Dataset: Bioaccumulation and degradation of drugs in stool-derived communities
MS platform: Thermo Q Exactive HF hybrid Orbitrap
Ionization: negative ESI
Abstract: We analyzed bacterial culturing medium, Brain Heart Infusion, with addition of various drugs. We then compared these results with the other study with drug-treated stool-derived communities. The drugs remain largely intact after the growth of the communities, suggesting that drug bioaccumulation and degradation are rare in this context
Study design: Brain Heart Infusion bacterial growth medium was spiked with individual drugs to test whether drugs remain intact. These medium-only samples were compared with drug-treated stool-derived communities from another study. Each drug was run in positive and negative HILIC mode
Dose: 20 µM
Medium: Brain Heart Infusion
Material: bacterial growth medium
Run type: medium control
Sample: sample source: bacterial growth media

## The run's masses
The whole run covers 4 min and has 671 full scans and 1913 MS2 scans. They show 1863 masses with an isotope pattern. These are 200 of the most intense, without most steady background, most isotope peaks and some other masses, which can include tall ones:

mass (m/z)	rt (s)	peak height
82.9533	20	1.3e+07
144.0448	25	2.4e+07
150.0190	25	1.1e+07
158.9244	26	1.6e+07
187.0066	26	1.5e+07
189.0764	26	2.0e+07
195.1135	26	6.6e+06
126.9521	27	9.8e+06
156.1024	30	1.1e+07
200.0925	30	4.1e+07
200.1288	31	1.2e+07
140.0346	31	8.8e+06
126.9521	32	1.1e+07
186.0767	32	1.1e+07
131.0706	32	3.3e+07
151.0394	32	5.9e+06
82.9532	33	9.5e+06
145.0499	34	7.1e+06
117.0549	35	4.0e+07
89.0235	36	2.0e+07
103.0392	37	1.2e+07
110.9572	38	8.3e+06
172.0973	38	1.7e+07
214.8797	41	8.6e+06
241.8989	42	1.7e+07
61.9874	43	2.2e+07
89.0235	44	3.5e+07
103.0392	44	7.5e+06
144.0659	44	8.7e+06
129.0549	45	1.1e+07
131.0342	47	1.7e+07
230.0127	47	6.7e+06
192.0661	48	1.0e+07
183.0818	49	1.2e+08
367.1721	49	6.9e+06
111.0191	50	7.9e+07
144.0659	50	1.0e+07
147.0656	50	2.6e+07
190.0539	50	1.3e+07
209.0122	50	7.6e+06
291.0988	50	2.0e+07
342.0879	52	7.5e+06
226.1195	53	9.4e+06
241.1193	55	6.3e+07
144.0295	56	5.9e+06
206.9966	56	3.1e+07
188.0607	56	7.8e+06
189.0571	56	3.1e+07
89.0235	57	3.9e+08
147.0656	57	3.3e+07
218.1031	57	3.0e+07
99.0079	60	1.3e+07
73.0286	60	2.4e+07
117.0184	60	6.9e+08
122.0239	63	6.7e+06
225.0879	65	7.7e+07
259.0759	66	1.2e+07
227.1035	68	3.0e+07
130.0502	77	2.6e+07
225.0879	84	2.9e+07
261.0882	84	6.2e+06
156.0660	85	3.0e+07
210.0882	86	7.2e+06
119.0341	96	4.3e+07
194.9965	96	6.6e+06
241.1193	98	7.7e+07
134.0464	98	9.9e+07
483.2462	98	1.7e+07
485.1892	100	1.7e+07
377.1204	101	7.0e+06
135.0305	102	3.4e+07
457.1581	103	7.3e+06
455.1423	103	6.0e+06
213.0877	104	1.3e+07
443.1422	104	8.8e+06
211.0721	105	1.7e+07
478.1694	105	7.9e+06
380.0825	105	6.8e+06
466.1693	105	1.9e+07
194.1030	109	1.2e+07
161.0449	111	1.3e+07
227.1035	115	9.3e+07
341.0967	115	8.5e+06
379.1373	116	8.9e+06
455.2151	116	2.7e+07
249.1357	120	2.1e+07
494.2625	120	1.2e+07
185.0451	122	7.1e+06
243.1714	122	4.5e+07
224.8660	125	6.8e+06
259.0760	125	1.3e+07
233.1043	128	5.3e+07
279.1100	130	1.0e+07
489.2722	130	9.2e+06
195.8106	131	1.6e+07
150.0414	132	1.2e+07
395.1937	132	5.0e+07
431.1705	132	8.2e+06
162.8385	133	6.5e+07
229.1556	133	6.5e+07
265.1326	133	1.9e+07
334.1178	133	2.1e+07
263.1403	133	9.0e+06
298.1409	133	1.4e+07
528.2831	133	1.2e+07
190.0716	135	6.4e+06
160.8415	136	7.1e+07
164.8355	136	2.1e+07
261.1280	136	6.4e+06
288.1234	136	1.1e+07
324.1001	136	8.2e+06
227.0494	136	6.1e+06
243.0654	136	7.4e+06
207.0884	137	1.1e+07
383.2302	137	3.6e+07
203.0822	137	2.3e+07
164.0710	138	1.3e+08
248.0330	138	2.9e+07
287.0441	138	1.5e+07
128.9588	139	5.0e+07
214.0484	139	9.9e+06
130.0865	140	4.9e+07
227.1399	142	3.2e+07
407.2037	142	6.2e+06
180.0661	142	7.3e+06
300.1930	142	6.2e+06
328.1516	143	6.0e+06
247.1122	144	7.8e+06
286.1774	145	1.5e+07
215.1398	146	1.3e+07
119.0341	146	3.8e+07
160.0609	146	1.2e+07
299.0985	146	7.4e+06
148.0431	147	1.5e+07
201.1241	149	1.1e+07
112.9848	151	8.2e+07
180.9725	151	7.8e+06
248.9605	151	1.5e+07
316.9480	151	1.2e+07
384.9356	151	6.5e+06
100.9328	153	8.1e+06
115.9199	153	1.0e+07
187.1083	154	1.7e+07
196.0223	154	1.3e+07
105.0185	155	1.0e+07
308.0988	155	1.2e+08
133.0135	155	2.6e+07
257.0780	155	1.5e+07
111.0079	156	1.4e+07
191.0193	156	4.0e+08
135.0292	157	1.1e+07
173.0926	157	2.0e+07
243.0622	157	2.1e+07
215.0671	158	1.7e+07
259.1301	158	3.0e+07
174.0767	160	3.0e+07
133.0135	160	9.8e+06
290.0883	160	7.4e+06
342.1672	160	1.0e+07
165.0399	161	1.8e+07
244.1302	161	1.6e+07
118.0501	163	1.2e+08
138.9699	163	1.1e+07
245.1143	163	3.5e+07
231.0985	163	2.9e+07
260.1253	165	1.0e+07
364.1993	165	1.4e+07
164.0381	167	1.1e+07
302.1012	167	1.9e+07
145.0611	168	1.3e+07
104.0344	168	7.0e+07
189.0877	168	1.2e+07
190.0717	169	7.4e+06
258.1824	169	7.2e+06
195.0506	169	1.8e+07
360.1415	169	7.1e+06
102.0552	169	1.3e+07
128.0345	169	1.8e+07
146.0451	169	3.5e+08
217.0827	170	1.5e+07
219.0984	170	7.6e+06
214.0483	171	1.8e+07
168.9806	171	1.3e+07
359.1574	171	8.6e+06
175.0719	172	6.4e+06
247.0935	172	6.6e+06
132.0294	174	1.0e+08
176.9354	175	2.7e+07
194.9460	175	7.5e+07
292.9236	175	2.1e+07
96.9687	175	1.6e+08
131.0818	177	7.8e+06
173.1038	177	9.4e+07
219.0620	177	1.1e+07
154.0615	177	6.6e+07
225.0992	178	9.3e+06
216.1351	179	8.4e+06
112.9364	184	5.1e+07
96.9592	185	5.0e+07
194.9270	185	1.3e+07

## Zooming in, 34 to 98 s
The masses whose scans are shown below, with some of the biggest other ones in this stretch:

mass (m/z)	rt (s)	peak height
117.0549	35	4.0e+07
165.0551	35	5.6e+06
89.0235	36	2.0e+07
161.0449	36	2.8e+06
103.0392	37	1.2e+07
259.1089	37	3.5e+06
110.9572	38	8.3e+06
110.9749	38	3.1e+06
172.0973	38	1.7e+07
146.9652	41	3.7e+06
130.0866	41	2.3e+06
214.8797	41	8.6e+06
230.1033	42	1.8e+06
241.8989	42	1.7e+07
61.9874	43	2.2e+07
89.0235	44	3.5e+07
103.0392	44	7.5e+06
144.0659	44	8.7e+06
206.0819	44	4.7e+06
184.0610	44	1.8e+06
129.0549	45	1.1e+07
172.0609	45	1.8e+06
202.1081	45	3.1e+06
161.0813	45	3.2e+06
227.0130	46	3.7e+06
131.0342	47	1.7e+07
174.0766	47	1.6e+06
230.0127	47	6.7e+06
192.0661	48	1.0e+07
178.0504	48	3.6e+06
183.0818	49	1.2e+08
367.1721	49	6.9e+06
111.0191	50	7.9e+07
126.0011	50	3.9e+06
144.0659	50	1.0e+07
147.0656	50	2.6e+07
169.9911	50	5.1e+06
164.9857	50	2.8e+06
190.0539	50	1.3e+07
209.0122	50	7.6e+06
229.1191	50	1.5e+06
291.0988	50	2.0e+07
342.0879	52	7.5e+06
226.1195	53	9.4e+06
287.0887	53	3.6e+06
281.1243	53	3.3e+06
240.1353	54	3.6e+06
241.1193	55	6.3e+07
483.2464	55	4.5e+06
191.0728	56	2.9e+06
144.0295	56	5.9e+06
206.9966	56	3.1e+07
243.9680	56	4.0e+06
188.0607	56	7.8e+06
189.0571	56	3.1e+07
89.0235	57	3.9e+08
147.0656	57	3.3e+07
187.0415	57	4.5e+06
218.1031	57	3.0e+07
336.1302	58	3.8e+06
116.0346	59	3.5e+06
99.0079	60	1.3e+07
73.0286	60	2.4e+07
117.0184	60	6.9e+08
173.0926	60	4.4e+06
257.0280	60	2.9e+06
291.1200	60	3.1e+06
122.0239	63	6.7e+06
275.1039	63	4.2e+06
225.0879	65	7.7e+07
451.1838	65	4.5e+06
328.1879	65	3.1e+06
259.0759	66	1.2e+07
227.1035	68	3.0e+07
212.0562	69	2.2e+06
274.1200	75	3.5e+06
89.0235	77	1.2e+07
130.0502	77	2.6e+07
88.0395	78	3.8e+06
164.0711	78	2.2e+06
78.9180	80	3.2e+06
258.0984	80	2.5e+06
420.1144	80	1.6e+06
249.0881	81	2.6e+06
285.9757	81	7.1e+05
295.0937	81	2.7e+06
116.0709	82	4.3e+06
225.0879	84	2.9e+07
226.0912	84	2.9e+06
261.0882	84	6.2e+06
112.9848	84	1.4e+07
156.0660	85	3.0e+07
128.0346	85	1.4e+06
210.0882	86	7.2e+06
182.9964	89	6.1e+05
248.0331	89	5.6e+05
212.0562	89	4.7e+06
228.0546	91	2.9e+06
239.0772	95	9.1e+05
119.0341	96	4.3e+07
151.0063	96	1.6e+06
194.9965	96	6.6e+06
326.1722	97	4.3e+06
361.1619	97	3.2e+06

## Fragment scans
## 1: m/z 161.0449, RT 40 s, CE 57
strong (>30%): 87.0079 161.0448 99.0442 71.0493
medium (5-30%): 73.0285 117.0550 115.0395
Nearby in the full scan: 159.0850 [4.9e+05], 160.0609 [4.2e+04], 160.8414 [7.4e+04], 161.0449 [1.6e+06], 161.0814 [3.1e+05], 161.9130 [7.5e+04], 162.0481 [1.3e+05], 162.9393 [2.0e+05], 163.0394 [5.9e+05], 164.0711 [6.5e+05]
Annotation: The ion is C6H9O5-.
Fragment ions:
  71.0493: C4H7O- loss of C2H2O4
  73.0285: C3H5O2- loss of C3H4O3
  87.0079: C3H3O3- loss of C3H6O2
  99.0442: C5H7O2- loss of CH2O3
  115.0395: C5H7O3- loss of CH2O2
  117.0550: C5H9O3- loss of CO2
  161.0448: C6H9O5- (precursor)

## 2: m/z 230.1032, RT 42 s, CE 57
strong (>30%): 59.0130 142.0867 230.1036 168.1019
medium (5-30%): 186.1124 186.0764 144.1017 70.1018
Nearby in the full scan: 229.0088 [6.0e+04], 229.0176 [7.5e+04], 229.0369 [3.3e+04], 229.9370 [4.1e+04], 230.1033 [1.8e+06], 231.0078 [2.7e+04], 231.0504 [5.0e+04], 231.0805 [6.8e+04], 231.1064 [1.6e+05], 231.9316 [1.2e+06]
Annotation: Ion C10H16NO5-, likely [M-H]- of C10H17NO5; structure open.
Fragment ions:
  59.0130: C2H3O2-
  142.0867: C7H12NO2- loss of C3H4O3
  144.1017: C7H14NO2- loss of C3H2O3
  168.1019: C9H14NO2- loss of CH2O3
  186.0764: C8H12NO4- loss of C2H4O
  186.1124: C9H16NO3- loss of CO2
  230.1036: C10H16NO5- (precursor)

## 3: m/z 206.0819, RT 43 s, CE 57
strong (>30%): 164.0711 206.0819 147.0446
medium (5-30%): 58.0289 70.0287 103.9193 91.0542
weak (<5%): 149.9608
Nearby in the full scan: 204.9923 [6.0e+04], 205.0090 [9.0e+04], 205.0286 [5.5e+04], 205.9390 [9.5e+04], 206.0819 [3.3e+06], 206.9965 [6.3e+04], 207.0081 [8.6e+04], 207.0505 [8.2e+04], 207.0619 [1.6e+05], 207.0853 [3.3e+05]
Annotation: Level 2: N-acetylphenylalanine | C11H13NO3 | [M-H]- | CC(=O)NC(Cc1ccccc1)C(=O)O.
Fragment ions:
  58.0289: C2H4NO-
  70.0287: C3H4NO-
  91.0542: C7H7- (piece *Cc1ccccc1)
  147.0446: C9H7O2- (piece *C(Cc1ccccc1)C(=O)O)
  164.0711: C9H10NO2- loss of C2H2O
  206.0819: C11H12NO3- (precursor)

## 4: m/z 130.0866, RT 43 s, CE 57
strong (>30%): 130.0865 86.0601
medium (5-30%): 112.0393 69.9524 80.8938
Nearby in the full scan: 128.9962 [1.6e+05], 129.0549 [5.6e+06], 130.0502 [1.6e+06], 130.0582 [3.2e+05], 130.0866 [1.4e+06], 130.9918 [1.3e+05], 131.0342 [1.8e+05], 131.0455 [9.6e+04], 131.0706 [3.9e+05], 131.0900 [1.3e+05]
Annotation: The ion is C6H12NO2-.
Fragment ions:
  86.0601: C4H8NO- loss of C2H4O
  130.0865: C6H12NO2- (precursor)

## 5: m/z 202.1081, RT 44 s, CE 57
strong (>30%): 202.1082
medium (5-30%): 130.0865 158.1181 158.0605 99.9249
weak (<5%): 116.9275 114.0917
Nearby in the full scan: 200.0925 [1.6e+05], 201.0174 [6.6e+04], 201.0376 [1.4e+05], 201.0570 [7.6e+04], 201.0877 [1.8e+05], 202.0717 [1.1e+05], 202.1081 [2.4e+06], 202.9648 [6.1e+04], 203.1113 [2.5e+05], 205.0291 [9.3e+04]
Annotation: Ion C9H16NO4-, likely [M-H]- of C9H17NO4; structure open.
Fragment ions:
  114.0917: C6H12NO- loss of C3H4O3
  130.0865: C6H12NO2- loss of C3H4O2
  158.1181: C8H16NO2- loss of CO2
  202.1082: C9H16NO4- (precursor)

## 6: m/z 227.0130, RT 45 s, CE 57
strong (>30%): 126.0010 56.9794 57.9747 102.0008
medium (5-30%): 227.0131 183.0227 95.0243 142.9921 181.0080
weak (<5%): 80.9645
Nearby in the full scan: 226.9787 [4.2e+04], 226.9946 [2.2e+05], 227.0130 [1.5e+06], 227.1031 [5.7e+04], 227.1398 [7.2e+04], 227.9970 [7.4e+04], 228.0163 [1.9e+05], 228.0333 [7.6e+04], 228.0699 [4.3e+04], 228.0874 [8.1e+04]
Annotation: The ion is C8H7N2O4S-.
Fragment ions:
  56.9794: C2HS-
  57.9747: CNS-
  80.9645: HO3S-
  95.0243: C4H3N2O-
  102.0008: C3H4NOS-
  126.0010: C5H4NOS-
  142.9921: C4H3N2O2S- loss of C4H4O2
  181.0080: C7H5N2O2S- loss of CH2O2
  183.0227: C7H7N2O2S- loss of CO2
  227.0131: C8H7N2O4S- (precursor)

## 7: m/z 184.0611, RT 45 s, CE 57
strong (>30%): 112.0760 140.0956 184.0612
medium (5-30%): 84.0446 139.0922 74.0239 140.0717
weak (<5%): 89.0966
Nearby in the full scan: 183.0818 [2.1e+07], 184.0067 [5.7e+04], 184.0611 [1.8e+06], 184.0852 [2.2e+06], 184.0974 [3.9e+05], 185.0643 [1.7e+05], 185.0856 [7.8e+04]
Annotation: The ion is C8H10NO4-.
Fragment ions:
  74.0239: C2H4NO2-
  84.0446: C4H6NO-
  112.0760: C6H10NO- loss of C2O3
  140.0717: C7H10NO2- loss of CO2
  184.0612: C8H10NO4- (precursor)

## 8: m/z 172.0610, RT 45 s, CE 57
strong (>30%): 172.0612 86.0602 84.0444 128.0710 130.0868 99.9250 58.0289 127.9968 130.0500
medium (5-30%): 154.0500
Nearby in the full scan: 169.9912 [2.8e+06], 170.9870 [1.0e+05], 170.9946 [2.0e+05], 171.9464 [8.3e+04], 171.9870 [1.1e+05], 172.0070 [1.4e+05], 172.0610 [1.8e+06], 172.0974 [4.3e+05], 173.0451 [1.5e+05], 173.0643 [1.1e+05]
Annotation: Ion C7H10NO4-, likely [M-H]- of C7H11NO4; structure open.
Possible structures for C7H11NO4 [M-H]- (probability):
  2-acetamido-5-oxopentanoic acid, CC(=O)NC(CCC=O)C(=O)O: 19%
  CC(=O)C(=O)NCCCC(=O)O (in silico): 5%
  something else: 76%
Fragment ions:
  58.0289: C2H4NO-
  84.0444: C4H6NO- loss of C3H4O3
  86.0602: C4H8NO- loss of C3H2O3
  127.9968: C4H2NO4- loss of C3H8
  128.0710: C6H10NO2- loss of CO2
  130.0500: C5H8NO3- loss of C2H2O
  154.0500: C7H8NO3- loss of H2O
  172.0612: C7H10NO4- (precursor)

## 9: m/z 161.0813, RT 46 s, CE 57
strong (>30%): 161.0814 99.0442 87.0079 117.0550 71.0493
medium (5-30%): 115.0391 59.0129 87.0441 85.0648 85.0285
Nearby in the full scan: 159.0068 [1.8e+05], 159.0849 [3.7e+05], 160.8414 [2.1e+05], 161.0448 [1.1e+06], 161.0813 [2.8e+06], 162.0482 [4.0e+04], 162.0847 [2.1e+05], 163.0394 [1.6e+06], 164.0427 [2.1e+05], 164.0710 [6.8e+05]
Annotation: The ion is C7H13O4-.
Fragment ions:
  59.0129: C2H3O2-
  71.0493: C4H7O- loss of C3H6O3
  85.0285: C4H5O2- loss of C3H8O2
  85.0648: C5H9O- loss of C2H4O3
  87.0079: C3H3O3- loss of C4H10O
  87.0441: C4H7O2- loss of C3H6O2
  99.0442: C5H7O2- loss of C2H6O2
  115.0391: C5H7O3- loss of C2H6O
  117.0550: C5H9O3- loss of C2H4O
  161.0814: C7H13O4- (precursor)

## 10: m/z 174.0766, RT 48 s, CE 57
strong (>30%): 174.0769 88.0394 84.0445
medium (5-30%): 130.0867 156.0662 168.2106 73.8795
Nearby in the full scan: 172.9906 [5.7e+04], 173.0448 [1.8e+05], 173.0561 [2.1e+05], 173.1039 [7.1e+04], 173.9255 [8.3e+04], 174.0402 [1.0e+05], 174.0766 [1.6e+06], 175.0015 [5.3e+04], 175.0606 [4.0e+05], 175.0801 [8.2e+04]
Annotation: The ion is C7H12NO4-.
Fragment ions:
  84.0445: C4H6NO- loss of C3H6O3
  88.0394: C3H6NO2- loss of C4H6O2
  130.0867: C6H12NO2- loss of CO2
  156.0662: C7H10NO3- loss of H2O
  174.0769: C7H12NO4- (precursor)

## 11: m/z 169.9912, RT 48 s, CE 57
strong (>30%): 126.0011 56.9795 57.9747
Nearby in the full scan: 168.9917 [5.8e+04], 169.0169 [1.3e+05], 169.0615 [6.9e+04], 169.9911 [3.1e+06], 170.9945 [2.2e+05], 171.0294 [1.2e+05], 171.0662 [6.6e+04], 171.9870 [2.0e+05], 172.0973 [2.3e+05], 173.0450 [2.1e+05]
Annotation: Ion C6H4NO3S-, likely [M-H]- of C6H5NO3S; structure open.
Possible structures for C6H5NO3S [M-H]- (probability):
  2-acetyl-1,3-thiazole-4-carboxylic acid, CC(=O)c1nc(C(=O)O)cs1: 23%
  5-acetyl-1,3-thiazole-2-carboxylic acid, CC(=O)c1cnc(C(=O)O)s1: 4%
  2-acetyl-1,3-thiazole-5-carboxylic acid, CC(=O)c1ncc(C(=O)O)s1: 3%
  something else: 70%
Fragment ions:
  56.9795: C2HS-
  57.9747: CNS-
  126.0011: C5H4NOS- loss of CO2

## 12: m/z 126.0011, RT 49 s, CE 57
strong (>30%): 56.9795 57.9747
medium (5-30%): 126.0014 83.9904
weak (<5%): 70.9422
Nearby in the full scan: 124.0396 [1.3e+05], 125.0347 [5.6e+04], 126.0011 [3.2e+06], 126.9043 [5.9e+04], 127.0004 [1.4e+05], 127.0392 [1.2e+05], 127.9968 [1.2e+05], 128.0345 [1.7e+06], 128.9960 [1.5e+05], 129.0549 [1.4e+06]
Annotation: Elutes with scan 11, whose fragments include this mass, so it may be a piece broken off in the ion source. Going by this scan only: Ion C5H4NOS-, likely [M-H]- of C5H5NOS; structure open.
Possible structures for C5H5NOS [M-H]- (probability):
  2-sulfanyl-1H-pyridin-4-one, O=c1cc[nH]c(S)c1: 11%
  2-Acetylthiazole, CC(=O)c1nccs1: 4%
  something else: 85%
Fragment ions:
  56.9795: C2HS- loss of C3H3NO
  57.9747: CNS- loss of C4H4O
  83.9904: C3H2NS- loss of C2H2O
  126.0014: C5H4NOS- (precursor)

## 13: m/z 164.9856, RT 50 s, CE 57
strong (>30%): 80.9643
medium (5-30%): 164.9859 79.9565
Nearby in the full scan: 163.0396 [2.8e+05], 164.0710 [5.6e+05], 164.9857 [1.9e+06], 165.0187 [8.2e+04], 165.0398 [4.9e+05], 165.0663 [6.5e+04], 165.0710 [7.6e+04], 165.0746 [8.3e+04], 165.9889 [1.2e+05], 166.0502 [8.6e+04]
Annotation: Ion C4H5O5S-, likely [M-H]- of C4H6O5S; structure open.
Possible structures for C4H6O5S [M-H]- (probability):
  5-oxooxolane-3-sulfonic acid, O=C1CC(S(=O)(=O)O)CO1: 20%
  5-oxooxolane-2-sulfonic acid, O=C1CCC(S(=O)(=O)O)O1: 10%
  2-oxooxolane-3-sulfonic acid, O=C1OCCC1S(=O)(=O)O: 4%
  something else: 66%
Fragment ions:
  80.9643: HO3S- loss of C4H4O2
  164.9859: C4H5O5S- (precursor)

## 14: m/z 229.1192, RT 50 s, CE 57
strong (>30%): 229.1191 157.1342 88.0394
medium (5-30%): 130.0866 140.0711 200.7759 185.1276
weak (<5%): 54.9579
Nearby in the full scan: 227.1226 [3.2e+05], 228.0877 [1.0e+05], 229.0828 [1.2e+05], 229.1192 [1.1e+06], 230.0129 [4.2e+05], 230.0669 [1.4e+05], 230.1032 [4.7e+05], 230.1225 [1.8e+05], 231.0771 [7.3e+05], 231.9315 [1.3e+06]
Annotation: Ion C10H17N2O4-, likely [M-H]- of C10H18N2O4; structure open. Class: Carboxylic acids and derivatives.
Fragment ions:
  88.0394: C3H6NO2-
  130.0866: C6H12NO2- loss of C4H5NO2
  140.0711: C7H10NO2- loss of C3H7NO2
  157.1342: C8H17N2O- loss of C2O3
  185.1276: C9H17N2O2- loss of CO2
  229.1191: C10H17N2O4- (precursor)

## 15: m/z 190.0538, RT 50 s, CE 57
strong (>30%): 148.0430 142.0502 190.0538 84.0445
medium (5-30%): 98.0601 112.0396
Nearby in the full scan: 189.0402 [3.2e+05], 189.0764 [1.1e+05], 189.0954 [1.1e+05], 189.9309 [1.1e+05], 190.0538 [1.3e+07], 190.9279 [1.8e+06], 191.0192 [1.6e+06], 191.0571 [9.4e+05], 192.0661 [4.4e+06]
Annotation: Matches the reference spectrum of N-acetyl-dl-methionine. Formula C7H13NO3S, ion [M-H]-, structure CSCCC(N=C(C)O)C(=O)O.
Fragment ions:
  84.0445: C4H6NO-
  98.0601: C5H8NO- loss of C2H4O2S
  112.0396: C5H6NO2- loss of C2H6OS
  142.0502: C6H8NO3- loss of CH4S
  148.0430: C5H10NO2S- loss of C2H2O
  190.0538: C7H12NO3S- (precursor)

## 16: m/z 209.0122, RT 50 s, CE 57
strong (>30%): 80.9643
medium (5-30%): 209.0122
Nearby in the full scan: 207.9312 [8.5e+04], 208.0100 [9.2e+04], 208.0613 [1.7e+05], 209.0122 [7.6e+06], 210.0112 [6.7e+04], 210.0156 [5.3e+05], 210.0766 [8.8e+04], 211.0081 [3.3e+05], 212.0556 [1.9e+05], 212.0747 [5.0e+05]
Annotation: Ion C6H9O6S-, likely [M-H]- of C6H10O6S; structure open.
Fragment ions:
  80.9643: HO3S-
  209.0122: C6H9O6S- (precursor)

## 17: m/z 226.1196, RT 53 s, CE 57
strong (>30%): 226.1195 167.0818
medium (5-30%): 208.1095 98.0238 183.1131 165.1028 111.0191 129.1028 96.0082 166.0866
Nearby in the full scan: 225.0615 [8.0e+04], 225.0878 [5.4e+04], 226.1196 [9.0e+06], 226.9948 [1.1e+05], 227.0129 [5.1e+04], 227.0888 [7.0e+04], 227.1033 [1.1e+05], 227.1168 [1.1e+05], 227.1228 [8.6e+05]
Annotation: Ion C10H16N3O3-, likely [M-H]- of C10H17N3O3; structure open.
Possible structures for C10H17N3O3 [M-H]- (probability):
  CC(C)CC1NC(=O)C(CC(N)=O)NC1=O: 44%
  Cordycedipeptide A, CCC(C)C1NC(=O)C(CC(N)=O)NC1=O: 21%
  something else: 35%
Fragment ions:
  96.0082: C4H2NO2-
  98.0238: C4H4NO2-
  111.0191: C4H3N2O2-
  129.1028: C6H13N2O- loss of C4H3NO2
  165.1028: C9H13N2O- loss of CH3NO2
  166.0866: C9H12NO2- loss of CH4N2O
  167.0818: C8H11N2O2- loss of C2H5NO
  183.1131: C9H15N2O2- loss of HNCO
  208.1095: C10H14N3O2- loss of H2O
  226.1195: C10H16N3O3- (precursor)

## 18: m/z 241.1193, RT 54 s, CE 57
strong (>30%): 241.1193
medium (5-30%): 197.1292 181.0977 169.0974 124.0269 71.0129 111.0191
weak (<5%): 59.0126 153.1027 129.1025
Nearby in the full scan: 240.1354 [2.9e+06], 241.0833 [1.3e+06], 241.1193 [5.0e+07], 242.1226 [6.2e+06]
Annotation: The ion is C11H17N2O4-.
Fragment ions:
  59.0126: C2H3O2-
  71.0129: C3H3O2-
  111.0191: C4H3N2O2-
  129.1025: C6H13N2O-
  153.1027: C8H13N2O- loss of C3H4O3
  169.0974: C8H13N2O2- loss of C3H4O2
  181.0977: C9H13N2O2- loss of C2H4O2
  197.1292: C10H17N2O2- loss of CO2
  241.1193: C11H17N2O4- (precursor)

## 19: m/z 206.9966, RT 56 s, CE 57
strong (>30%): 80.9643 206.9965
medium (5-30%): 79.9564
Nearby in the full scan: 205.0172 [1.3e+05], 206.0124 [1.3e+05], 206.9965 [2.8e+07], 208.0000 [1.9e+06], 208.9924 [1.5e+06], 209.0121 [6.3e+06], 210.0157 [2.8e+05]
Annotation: Ion C6H7O6S-, likely [M-H]- of C6H8O6S; structure open.
Possible structures for C6H8O6S [M-H]- (probability):
  hydroxy-[5-(hydroxymethyl)furan-2-yl]methanesulfonic acid, O=S(=O)(O)C(O)c1ccc(CO)o1: 31%
  2-(2,5-dioxooxolan-3-yl)ethanesulfonic acid, O=C1CC(CCS(=O)(=O)O)C(=O)O1: 5%
  (4-methyl-2,5-dioxooxolan-3-yl)methanesulfonic acid, CC1C(=O)OC(=O)C1CS(=O)(=O)O: 5%
  4.5-Dimethyl-3-hydroxy-2,5-dihydrofuran-2-one sulfate, CC1=C(OS(=O)(=O)O)C(=O)OC1C: 3%
  something else: 56%
Fragment ions:
  80.9643: HO3S-
  206.9965: C6H7O6S- (precursor)

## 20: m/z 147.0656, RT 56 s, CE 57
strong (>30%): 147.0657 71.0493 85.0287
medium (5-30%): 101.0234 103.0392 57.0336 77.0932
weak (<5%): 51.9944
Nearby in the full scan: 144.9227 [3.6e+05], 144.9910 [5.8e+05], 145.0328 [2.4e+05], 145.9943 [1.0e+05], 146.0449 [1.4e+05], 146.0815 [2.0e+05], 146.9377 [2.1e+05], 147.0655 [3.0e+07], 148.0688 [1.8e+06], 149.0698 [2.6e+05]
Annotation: The ion is C6H11O4-.
Fragment ions:
  57.0336: C3H5O- loss of C3H6O3
  71.0493: C4H7O- loss of C2H4O3
  85.0287: C4H5O2- loss of C2H6O2
  101.0234: C4H5O3- loss of C2H6O
  103.0392: C4H7O3- loss of C2H4O
  147.0657: C6H11O4- (precursor)

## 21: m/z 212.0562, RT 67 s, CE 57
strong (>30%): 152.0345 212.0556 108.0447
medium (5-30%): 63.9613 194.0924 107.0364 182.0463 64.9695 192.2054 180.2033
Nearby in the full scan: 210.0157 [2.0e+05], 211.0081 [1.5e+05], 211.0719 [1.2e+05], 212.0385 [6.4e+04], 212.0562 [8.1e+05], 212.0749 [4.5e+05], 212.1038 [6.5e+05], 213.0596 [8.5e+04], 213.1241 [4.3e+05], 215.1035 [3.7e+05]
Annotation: Precursor loses C2H4O2 to 152.0345. Candidate ion formulas, none certain: C9H10NO5-, score 0.97. If right, neutral C9H11NO5, [M-H]-. If C9H10NO5-: fragments: 182.0463 C8H8NO4-, 152.0345 C7H6NO3-, 108.0447 C6H6NO-. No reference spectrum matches. The spectrum may be mixed.

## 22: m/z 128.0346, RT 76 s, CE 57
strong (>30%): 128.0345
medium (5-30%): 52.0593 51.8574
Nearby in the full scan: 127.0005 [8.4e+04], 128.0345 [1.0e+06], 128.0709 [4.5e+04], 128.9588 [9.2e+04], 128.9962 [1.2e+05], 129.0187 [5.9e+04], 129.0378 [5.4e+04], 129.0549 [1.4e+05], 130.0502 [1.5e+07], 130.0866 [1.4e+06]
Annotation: The ion is C5H6NO3-. A better scan would help confirm this.

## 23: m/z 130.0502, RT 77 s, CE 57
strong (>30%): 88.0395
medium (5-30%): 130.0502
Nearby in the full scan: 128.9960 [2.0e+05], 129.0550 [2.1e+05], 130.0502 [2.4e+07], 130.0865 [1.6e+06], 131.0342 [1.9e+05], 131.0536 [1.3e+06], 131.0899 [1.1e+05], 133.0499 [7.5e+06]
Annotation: The ion is C5H8NO3-. A better scan would help confirm this.
Possible structures for C5H9NO3 [M-H]- (probability):
  N-acetylalanine, CC(=O)NC(C)C(=O)O: 20%
  N-Acetyl-beta-alanine, CC(=O)NCCC(=O)O: 3%
  something else: 77%
Fragment ions:
  88.0395: C3H6NO2- loss of C2H2O
  130.0502: C5H8NO3- (precursor)

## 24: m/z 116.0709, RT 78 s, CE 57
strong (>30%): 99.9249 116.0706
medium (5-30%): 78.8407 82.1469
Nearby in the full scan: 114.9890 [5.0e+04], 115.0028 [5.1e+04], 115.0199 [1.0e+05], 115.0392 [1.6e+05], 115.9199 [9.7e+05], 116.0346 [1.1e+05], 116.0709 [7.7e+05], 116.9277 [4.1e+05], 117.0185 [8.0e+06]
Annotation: The ion is C5H10NO2-. A better scan would help confirm this. The spectrum may be mixed.

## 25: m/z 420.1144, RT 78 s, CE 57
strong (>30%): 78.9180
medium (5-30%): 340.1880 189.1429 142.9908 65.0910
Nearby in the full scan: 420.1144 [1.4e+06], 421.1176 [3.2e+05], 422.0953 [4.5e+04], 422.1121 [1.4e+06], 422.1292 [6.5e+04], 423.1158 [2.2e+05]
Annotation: Tentative composition C17H23BrN7O-. A better scan would help confirm this.
Fragment ions:
  78.9180: Br-
  340.1880: C17H22N7O- loss of HBr

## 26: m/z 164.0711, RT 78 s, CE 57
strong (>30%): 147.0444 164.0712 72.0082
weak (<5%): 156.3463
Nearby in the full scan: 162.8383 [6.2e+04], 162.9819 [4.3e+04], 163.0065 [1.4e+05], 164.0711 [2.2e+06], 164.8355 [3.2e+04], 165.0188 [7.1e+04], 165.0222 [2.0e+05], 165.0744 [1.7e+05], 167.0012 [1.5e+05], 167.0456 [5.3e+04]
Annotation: Phenylalanine, NC(Cc1ccccc1)C(=O)O; C9H11NO2, [M-H]-. No standard was run.
Possible structures for C9H11NO2 [M-H]- (probability):
  Phenylalanine, NC(Cc1ccccc1)C(=O)O: 97%
  something else: 3%
Fragment ions:
  72.0082: C2H2NO2- loss of C7H8
  147.0444: C9H7O2- loss of NH3
  164.0712: C9H10NO2- (precursor)

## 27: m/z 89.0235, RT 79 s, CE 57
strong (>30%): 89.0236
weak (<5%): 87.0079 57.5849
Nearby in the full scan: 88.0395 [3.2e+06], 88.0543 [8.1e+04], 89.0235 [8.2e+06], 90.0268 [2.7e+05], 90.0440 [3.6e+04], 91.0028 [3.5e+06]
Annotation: The ion is C3H5O3-. A better scan would help confirm this.

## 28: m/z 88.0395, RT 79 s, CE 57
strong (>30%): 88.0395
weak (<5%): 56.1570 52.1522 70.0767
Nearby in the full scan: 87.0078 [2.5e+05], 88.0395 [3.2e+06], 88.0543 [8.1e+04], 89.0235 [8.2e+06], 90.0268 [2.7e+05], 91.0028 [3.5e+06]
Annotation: Comes out with scan 23, whose fragments include this mass, so it may be a piece broken off in the ion source. Without that clue: Tentative composition C3H6NO2-. May be an in-source fragment.

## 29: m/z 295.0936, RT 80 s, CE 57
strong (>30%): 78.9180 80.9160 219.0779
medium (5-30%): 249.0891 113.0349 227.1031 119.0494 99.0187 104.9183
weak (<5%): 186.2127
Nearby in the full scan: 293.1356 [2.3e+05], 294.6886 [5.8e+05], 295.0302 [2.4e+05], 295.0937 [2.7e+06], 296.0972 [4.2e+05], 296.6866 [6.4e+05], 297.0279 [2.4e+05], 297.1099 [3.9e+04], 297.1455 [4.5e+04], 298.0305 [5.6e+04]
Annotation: Tentative composition C13H15N2O6-.

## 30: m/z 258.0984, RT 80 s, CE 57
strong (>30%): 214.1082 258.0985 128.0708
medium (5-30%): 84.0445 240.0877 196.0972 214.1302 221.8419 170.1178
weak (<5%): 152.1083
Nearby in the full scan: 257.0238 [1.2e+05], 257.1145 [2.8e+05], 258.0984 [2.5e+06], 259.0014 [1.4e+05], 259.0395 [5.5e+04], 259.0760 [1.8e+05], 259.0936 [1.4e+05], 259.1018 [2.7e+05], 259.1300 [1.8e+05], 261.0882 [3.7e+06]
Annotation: Tentative composition C11H16NO6-.
Possible structures for C11H17NO6 [M-H]- (probability):
  2-(oxane-2-carbonylamino)pentanedioic acid, O=C(O)CCC(NC(=O)C1CCCCO1)C(=O)O: 5%
  O=C(O)CCC(C(=O)O)N1CCCCC1C(=O)O (in silico): 4%
  2-[(2-methyloxolane-2-carbonyl)amino]pentanedioic acid, CC1(C(=O)NC(CCC(=O)O)C(=O)O)CCCO1: 4%
  something else: 87%
Fragment ions:
  84.0445: C4H6NO-
  128.0708: C6H10NO2-
  152.1083: C9H14NO-
  170.1178: C9H16NO2- loss of C2O4
  196.0972: C10H14NO3- loss of CH2O3
  214.1082: C10H16NO4- loss of CO2
  240.0877: C11H14NO5- loss of H2O
  258.0985: C11H16NO6- (precursor)

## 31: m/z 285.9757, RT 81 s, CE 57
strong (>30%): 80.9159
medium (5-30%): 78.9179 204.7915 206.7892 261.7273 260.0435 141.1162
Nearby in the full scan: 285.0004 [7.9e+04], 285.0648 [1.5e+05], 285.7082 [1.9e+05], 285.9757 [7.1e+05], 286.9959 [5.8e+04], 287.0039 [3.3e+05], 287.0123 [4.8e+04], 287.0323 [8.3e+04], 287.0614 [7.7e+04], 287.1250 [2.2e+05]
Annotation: Reads as inorganic or metal-containing ion.

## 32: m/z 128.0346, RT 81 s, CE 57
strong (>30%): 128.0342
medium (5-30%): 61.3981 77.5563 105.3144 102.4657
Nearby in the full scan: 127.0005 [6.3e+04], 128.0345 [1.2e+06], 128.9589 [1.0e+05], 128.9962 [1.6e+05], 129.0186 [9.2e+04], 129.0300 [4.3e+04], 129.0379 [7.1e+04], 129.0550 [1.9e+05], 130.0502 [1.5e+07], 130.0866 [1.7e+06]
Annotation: The ion is C5H6NO3-. A better scan would help confirm this.

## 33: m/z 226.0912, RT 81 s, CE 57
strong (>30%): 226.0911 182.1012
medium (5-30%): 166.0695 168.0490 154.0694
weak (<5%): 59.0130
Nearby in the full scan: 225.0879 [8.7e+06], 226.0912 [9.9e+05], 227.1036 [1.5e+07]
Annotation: The ion is C10H13N2O4-. What was isolated is the M+1 isotope of that ion.

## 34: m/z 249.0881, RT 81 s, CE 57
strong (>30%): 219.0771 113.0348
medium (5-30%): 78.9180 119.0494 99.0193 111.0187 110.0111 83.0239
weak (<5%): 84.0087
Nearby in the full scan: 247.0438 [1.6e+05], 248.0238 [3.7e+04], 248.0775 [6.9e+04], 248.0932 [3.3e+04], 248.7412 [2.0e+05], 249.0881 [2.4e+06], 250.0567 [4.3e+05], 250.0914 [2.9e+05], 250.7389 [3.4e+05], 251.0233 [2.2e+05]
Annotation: [M-H]- of C12H14N2O4; probably Cyclo-(D-seryl-tyrosyl), O=C1NC(Cc2ccc(O)cc2)C(=O)NC1CO or a near isomer.
Fragment ions:
  83.0239: C3H3N2O-
  84.0087: C3H2NO2-
  99.0193: C3H3N2O2-
  111.0187: C4H3N2O2-
  113.0348: C4H5N2O2-
  119.0494: C8H7O-
  219.0771: C11H11N2O3- loss of CH2O

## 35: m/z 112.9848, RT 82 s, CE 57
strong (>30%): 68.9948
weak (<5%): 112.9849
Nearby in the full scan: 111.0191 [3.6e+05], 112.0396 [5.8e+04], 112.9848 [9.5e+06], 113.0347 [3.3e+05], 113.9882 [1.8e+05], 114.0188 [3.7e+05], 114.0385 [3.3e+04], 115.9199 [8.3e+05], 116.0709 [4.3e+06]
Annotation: [M-H]- of C2HF3O2, probably Trifluoroacetic acid, O=C(O)C(F)(F)F. A better scan would help confirm this.
Possible structures for C2HF3O2 [M-H]- (probability):
  Trifluoroacetic acid, O=C(O)C(F)(F)F: 77%
  something else: 23%
Fragment ions:
  68.9948: CF3- loss of CO2
  112.9849: C2F3O2- (precursor)

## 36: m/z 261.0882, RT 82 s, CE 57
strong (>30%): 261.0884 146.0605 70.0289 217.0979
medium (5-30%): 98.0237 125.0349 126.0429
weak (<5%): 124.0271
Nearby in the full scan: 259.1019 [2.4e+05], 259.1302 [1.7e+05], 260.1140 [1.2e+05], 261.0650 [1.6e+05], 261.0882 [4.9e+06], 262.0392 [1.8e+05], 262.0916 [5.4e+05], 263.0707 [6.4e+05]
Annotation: [M-H]- of C13H14N2O4; a weak lead is O=C(O)CC1NC(=O)C(Cc2ccccc2)NC1=O or something close to it.
Fragment ions:
  70.0289: C3H4NO-
  98.0237: C4H4NO2-
  125.0349: C5H5N2O2-
  146.0605: C9H8NO-
  217.0979: C12H13N2O2- loss of CO2
  261.0884: C13H13N2O4- (precursor)

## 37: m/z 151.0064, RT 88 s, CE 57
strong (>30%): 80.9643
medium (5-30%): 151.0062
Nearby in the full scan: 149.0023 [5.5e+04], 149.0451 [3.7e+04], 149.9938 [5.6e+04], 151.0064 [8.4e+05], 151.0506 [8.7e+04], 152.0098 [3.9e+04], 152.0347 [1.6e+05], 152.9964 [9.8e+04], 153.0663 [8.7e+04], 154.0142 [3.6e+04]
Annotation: Ion C4H7O4S-, likely [M-H]- of C4H8O4S; structure open.
Possible structures for C4H8O4S [M-H]- (probability):
  3-oxobutane-1-sulfonic acid, CC(=O)CCS(=O)(=O)O: 10%
  C=C(CO)CS(=O)(=O)O (in silico): 7%
  something else: 83%
Fragment ions:
  80.9643: HO3S- loss of C4H6O
  151.0062: C4H7O4S- (precursor)

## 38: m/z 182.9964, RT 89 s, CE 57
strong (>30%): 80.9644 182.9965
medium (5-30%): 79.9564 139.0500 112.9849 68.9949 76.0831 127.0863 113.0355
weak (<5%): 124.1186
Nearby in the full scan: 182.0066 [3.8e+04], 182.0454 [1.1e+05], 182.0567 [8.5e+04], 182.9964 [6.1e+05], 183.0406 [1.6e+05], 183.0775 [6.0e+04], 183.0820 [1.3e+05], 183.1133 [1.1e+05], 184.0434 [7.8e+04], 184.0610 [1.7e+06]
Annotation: Candidate ion formulas, none certain: C4H7O6S-, score 0.28. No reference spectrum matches.

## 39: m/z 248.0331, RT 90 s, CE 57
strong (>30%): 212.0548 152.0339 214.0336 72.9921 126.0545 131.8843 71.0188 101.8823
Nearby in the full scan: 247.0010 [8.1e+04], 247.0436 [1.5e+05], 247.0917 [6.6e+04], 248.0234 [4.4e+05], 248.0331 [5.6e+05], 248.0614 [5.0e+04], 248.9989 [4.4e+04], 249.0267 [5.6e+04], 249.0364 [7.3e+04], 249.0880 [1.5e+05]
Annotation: Tentative composition C9H11ClNO5-. A better scan would help confirm this.
Fragment ions:
  72.9921: C2HO3-
  126.0545: C6H8NO2-
  152.0339: C7H6NO3- loss of C2H5ClO2
  212.0548: C9H10NO5- loss of HCl

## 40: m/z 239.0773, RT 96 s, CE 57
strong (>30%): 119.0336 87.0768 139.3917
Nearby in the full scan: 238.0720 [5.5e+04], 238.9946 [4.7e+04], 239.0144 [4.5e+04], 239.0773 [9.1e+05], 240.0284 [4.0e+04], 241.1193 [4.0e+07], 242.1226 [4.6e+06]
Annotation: Tentative composition C8H15O8-. A better scan would help confirm this. Much of the strong signal is not assigned to this ion.

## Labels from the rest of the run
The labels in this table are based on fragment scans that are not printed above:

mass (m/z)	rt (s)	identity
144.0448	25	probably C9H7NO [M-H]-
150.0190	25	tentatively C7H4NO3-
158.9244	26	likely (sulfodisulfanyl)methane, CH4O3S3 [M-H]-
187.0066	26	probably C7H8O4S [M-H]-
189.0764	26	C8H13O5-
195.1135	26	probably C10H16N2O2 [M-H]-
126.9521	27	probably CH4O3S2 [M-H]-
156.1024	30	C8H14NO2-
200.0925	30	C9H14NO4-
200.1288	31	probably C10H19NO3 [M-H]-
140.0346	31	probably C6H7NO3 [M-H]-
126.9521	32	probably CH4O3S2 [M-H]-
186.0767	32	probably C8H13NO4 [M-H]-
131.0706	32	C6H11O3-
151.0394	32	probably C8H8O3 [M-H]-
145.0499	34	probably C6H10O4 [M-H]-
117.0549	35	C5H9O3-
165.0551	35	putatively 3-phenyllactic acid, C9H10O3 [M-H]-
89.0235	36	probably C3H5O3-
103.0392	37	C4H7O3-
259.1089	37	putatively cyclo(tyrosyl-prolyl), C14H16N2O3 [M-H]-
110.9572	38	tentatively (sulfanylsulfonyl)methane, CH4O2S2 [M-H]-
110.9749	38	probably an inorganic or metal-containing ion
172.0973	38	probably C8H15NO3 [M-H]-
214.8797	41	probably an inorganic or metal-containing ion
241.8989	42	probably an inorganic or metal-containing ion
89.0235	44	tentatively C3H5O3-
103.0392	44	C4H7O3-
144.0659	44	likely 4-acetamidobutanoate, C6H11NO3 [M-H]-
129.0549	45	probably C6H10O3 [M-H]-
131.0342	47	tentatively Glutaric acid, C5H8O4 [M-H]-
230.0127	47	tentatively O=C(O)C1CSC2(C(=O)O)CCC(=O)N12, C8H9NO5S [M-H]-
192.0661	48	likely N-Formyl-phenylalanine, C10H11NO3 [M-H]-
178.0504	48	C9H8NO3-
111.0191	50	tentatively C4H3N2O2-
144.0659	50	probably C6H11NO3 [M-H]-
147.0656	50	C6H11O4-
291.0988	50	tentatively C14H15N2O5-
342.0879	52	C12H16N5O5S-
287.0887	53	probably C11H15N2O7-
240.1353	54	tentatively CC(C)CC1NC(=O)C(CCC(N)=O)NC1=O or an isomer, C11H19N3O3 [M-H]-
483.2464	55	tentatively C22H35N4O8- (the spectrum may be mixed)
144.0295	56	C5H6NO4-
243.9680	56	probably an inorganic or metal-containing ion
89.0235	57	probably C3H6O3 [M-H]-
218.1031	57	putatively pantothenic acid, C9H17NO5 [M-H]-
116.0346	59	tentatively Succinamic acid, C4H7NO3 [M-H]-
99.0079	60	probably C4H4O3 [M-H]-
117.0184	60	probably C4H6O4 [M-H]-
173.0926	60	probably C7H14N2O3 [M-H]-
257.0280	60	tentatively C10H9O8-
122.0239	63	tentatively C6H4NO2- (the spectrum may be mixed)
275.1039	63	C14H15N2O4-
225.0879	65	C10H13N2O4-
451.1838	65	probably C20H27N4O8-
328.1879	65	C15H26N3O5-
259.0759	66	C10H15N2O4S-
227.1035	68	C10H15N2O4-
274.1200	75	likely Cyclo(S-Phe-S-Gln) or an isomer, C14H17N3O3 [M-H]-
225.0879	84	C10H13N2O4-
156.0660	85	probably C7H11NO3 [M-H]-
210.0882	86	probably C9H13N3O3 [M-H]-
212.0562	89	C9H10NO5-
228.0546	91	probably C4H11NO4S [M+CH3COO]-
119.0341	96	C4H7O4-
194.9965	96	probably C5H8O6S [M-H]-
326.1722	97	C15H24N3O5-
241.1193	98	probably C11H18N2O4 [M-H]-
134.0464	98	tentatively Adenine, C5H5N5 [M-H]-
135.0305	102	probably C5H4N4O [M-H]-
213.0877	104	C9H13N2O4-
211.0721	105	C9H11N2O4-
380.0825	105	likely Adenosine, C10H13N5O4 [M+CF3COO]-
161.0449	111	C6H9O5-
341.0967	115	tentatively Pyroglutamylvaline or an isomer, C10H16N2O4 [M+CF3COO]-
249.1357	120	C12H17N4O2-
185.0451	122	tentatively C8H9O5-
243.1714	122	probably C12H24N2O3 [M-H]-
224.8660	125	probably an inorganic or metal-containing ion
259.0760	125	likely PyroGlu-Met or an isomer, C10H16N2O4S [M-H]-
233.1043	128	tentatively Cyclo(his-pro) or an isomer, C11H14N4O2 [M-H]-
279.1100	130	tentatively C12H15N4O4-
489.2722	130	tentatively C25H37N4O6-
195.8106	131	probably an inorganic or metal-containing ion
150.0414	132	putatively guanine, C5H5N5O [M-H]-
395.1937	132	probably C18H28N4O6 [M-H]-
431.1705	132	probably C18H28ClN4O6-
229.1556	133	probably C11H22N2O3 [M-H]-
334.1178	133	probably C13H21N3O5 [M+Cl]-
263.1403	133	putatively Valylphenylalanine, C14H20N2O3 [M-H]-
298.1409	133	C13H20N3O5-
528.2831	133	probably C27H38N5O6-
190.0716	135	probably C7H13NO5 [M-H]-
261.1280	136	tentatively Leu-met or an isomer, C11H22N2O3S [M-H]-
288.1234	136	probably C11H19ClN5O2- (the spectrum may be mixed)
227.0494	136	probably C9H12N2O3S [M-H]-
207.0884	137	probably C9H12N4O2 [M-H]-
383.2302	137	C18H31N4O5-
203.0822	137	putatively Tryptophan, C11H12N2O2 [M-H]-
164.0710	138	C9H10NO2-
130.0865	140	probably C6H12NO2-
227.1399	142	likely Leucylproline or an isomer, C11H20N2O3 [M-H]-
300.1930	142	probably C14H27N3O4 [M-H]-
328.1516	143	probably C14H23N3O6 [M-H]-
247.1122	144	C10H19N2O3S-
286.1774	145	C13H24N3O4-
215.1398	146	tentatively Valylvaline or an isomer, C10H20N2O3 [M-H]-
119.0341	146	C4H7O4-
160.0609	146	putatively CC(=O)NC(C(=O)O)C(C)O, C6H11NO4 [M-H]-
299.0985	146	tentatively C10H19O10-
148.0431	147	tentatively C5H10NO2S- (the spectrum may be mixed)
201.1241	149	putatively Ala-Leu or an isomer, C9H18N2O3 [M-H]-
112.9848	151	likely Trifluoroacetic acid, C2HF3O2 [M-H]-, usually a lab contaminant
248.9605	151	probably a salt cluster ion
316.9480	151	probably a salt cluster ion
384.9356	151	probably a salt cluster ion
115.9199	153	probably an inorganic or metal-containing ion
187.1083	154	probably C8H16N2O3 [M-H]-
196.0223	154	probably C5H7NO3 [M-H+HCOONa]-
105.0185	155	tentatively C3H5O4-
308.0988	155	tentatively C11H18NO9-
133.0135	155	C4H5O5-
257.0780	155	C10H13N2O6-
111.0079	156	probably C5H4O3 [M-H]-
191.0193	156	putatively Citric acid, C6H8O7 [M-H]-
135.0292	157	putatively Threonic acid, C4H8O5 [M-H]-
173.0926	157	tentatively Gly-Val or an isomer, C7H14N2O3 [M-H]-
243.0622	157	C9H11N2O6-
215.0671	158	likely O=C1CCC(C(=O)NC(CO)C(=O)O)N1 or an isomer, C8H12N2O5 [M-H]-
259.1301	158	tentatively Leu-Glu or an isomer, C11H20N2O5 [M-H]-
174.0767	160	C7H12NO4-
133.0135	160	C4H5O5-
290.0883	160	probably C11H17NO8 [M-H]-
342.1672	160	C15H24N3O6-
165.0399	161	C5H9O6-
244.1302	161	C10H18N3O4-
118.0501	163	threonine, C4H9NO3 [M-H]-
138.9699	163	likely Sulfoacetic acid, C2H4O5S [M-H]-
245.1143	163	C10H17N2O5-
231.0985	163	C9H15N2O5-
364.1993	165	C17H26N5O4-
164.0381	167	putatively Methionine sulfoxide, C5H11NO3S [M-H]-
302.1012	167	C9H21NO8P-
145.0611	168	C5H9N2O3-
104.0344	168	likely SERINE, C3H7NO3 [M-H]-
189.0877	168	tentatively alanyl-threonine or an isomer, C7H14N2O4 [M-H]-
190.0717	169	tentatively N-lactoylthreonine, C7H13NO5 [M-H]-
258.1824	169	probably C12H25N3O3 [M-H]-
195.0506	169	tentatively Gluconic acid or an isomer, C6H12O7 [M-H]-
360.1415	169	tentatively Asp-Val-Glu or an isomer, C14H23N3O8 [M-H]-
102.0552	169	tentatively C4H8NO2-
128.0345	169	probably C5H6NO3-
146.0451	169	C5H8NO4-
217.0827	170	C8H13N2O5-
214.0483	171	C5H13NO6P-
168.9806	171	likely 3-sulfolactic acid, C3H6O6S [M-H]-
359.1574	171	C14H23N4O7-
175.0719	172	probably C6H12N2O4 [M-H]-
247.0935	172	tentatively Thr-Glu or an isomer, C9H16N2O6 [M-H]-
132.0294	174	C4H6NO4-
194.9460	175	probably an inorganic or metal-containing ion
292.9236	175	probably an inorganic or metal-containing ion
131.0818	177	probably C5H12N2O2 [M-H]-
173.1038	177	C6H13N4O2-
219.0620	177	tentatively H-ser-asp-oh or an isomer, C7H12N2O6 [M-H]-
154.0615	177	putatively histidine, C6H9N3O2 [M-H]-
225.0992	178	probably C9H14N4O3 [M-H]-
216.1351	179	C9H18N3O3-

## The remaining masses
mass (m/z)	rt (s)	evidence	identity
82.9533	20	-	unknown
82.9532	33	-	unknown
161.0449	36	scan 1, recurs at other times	C6H9O5- (perhaps background, or a peak's tail)
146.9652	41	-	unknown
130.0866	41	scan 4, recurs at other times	C6H12NO2- (perhaps background, or a peak's tail)
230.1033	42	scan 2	probably C10H17NO5 [M-H]-
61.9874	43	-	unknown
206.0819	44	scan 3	putatively N-acetylphenylalanine, C11H13NO3 [M-H]-
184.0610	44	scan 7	C8H10NO4-
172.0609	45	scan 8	probably C7H11NO4 [M-H]-
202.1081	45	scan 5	probably C9H17NO4 [M-H]-
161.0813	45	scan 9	C7H13O4-
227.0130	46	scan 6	C8H7N2O4S-
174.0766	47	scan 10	C7H12NO4-
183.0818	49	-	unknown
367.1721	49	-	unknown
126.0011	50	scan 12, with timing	C5H4NOS-, probably an in-source fragment of the molecule that gives 169.9911 (C6H5NO3S)
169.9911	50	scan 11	probably C6H5NO3S [M-H]-
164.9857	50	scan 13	probably C4H6O5S [M-H]-
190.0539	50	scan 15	putatively N-acetyl-dl-methionine, C7H13NO3S [M-H]-
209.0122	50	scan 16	probably C6H10O6S [M-H]-
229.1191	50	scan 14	probably C10H18N2O4 [M-H]-
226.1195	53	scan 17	probably C10H17N3O3 [M-H]-
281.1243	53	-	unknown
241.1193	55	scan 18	C11H17N2O4-
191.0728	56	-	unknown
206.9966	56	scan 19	probably C6H8O6S [M-H]-
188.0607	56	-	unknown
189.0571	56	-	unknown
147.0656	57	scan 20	C6H11O4-
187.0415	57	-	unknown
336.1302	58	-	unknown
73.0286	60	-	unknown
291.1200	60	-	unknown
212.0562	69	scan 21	unknown
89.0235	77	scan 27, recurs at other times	probably C3H5O3- (perhaps background, or a peak's tail)
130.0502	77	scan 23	probably C5H8NO3-
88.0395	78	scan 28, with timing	C3H6NO2-, probably an in-source fragment of the molecule that gives 130.0502 (C5H8NO3-)
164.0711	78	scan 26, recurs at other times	Phenylalanine, C9H11NO2 [M-H]- (perhaps background, or a peak's tail)
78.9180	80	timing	probably an in-source fragment of the molecule that gives 420.1144 (tentatively C17H23BrN7O-)
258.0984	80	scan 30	tentatively C11H16NO6-
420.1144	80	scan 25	tentatively C17H23BrN7O-
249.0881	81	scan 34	likely Cyclo-(D-seryl-tyrosyl) or an isomer, C12H14N2O4 [M-H]-
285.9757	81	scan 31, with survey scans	probably an isotope peak of 283.9778
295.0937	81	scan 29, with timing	probably [M+HCOO]- of the molecule that gives 249.0881 (likely Cyclo-(D-seryl-tyrosyl) or an isomer)
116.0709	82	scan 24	probably C5H10NO2- (the spectrum may be mixed)
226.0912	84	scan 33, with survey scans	probably an isotope peak of 225.0879
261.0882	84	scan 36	tentatively O=C(O)CC1NC(=O)C(Cc2ccccc2)NC1=O or an isomer, C13H14N2O4 [M-H]-
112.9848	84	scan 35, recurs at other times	likely Trifluoroacetic acid, C2HF3O2 [M-H]-, usually a lab contaminant (perhaps background, or a peak's tail)
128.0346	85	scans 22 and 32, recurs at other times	probably C5H6NO3- (perhaps background, or a peak's tail)
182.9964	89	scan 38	unknown
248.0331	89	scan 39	tentatively C9H11ClNO5-
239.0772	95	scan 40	tentatively C8H15O8- (the spectrum may be mixed)
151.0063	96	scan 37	probably C4H8O4S [M-H]-
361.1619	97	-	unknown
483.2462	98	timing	probably [2M-H]- of the molecule that gives 241.1193 (C11H18N2O4)
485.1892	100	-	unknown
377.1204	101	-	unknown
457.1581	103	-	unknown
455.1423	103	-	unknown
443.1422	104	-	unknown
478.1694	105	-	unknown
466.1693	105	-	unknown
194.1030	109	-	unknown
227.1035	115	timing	probably [M-H]- of the molecule that gives 341.0967 (tentatively Pyroglutamylvaline or an isomer)
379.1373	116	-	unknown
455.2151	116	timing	probably [2M-H]- of the molecule that gives 341.0967 (tentatively Pyroglutamylvaline or an isomer)
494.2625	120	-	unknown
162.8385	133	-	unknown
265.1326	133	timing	probably [M+Cl]- of the molecule that gives 229.1556 (C11H22N2O3)
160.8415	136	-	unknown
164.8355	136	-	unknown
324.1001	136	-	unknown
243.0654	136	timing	probably [M+Cl]- of the molecule that gives 207.0884 (C9H12N4O2)
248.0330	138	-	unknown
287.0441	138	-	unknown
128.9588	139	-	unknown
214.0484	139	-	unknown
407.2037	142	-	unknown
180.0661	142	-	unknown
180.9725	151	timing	probably [M-H+HCOONa]- of the molecule that gives 112.9848 (likely Trifluoroacetic acid), usually a lab contaminant
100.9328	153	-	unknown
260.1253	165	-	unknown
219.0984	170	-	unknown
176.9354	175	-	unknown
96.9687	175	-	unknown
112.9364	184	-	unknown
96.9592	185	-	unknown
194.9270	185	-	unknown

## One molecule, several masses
- At 50 s, 2 masses probably come from one molecule, C6H5NO3S: 169.9911 [M-H]- and 126.0011 fragment.
- At 81 s, 2 masses probably come from one molecule, likely Cyclo-(D-seryl-tyrosyl) or an isomer (C12H14N2O4): 249.0881 [M-H]- and 295.0937 [M+HCOO]-.
- At 98 s, 2 masses probably come from one molecule, C11H18N2O4: 241.1193 [M-H]- and 483.2462 [2M-H]-.
- At 115 s, 3 masses probably come from one molecule, tentatively Pyroglutamylvaline or an isomer (C10H16N2O4): 341.0967 [M+CF3COO]-, 227.1035 [M-H]- and 455.2151 [2M-H]-.
- At 133 s, 2 masses probably come from one molecule, C11H22N2O3: 229.1556 [M-H]- and 265.1326 [M+Cl]-.
- At 137 s, 2 masses probably come from one molecule, C9H12N4O2: 207.0884 [M-H]- and 243.0654 [M+Cl]-.
- At 151 s, 2 masses probably come from one molecule, likely Trifluoroacetic acid (C2HF3O2), usually a lab contaminant: 112.9848 [M-H]- and 180.9725 [M-H+HCOONa]-.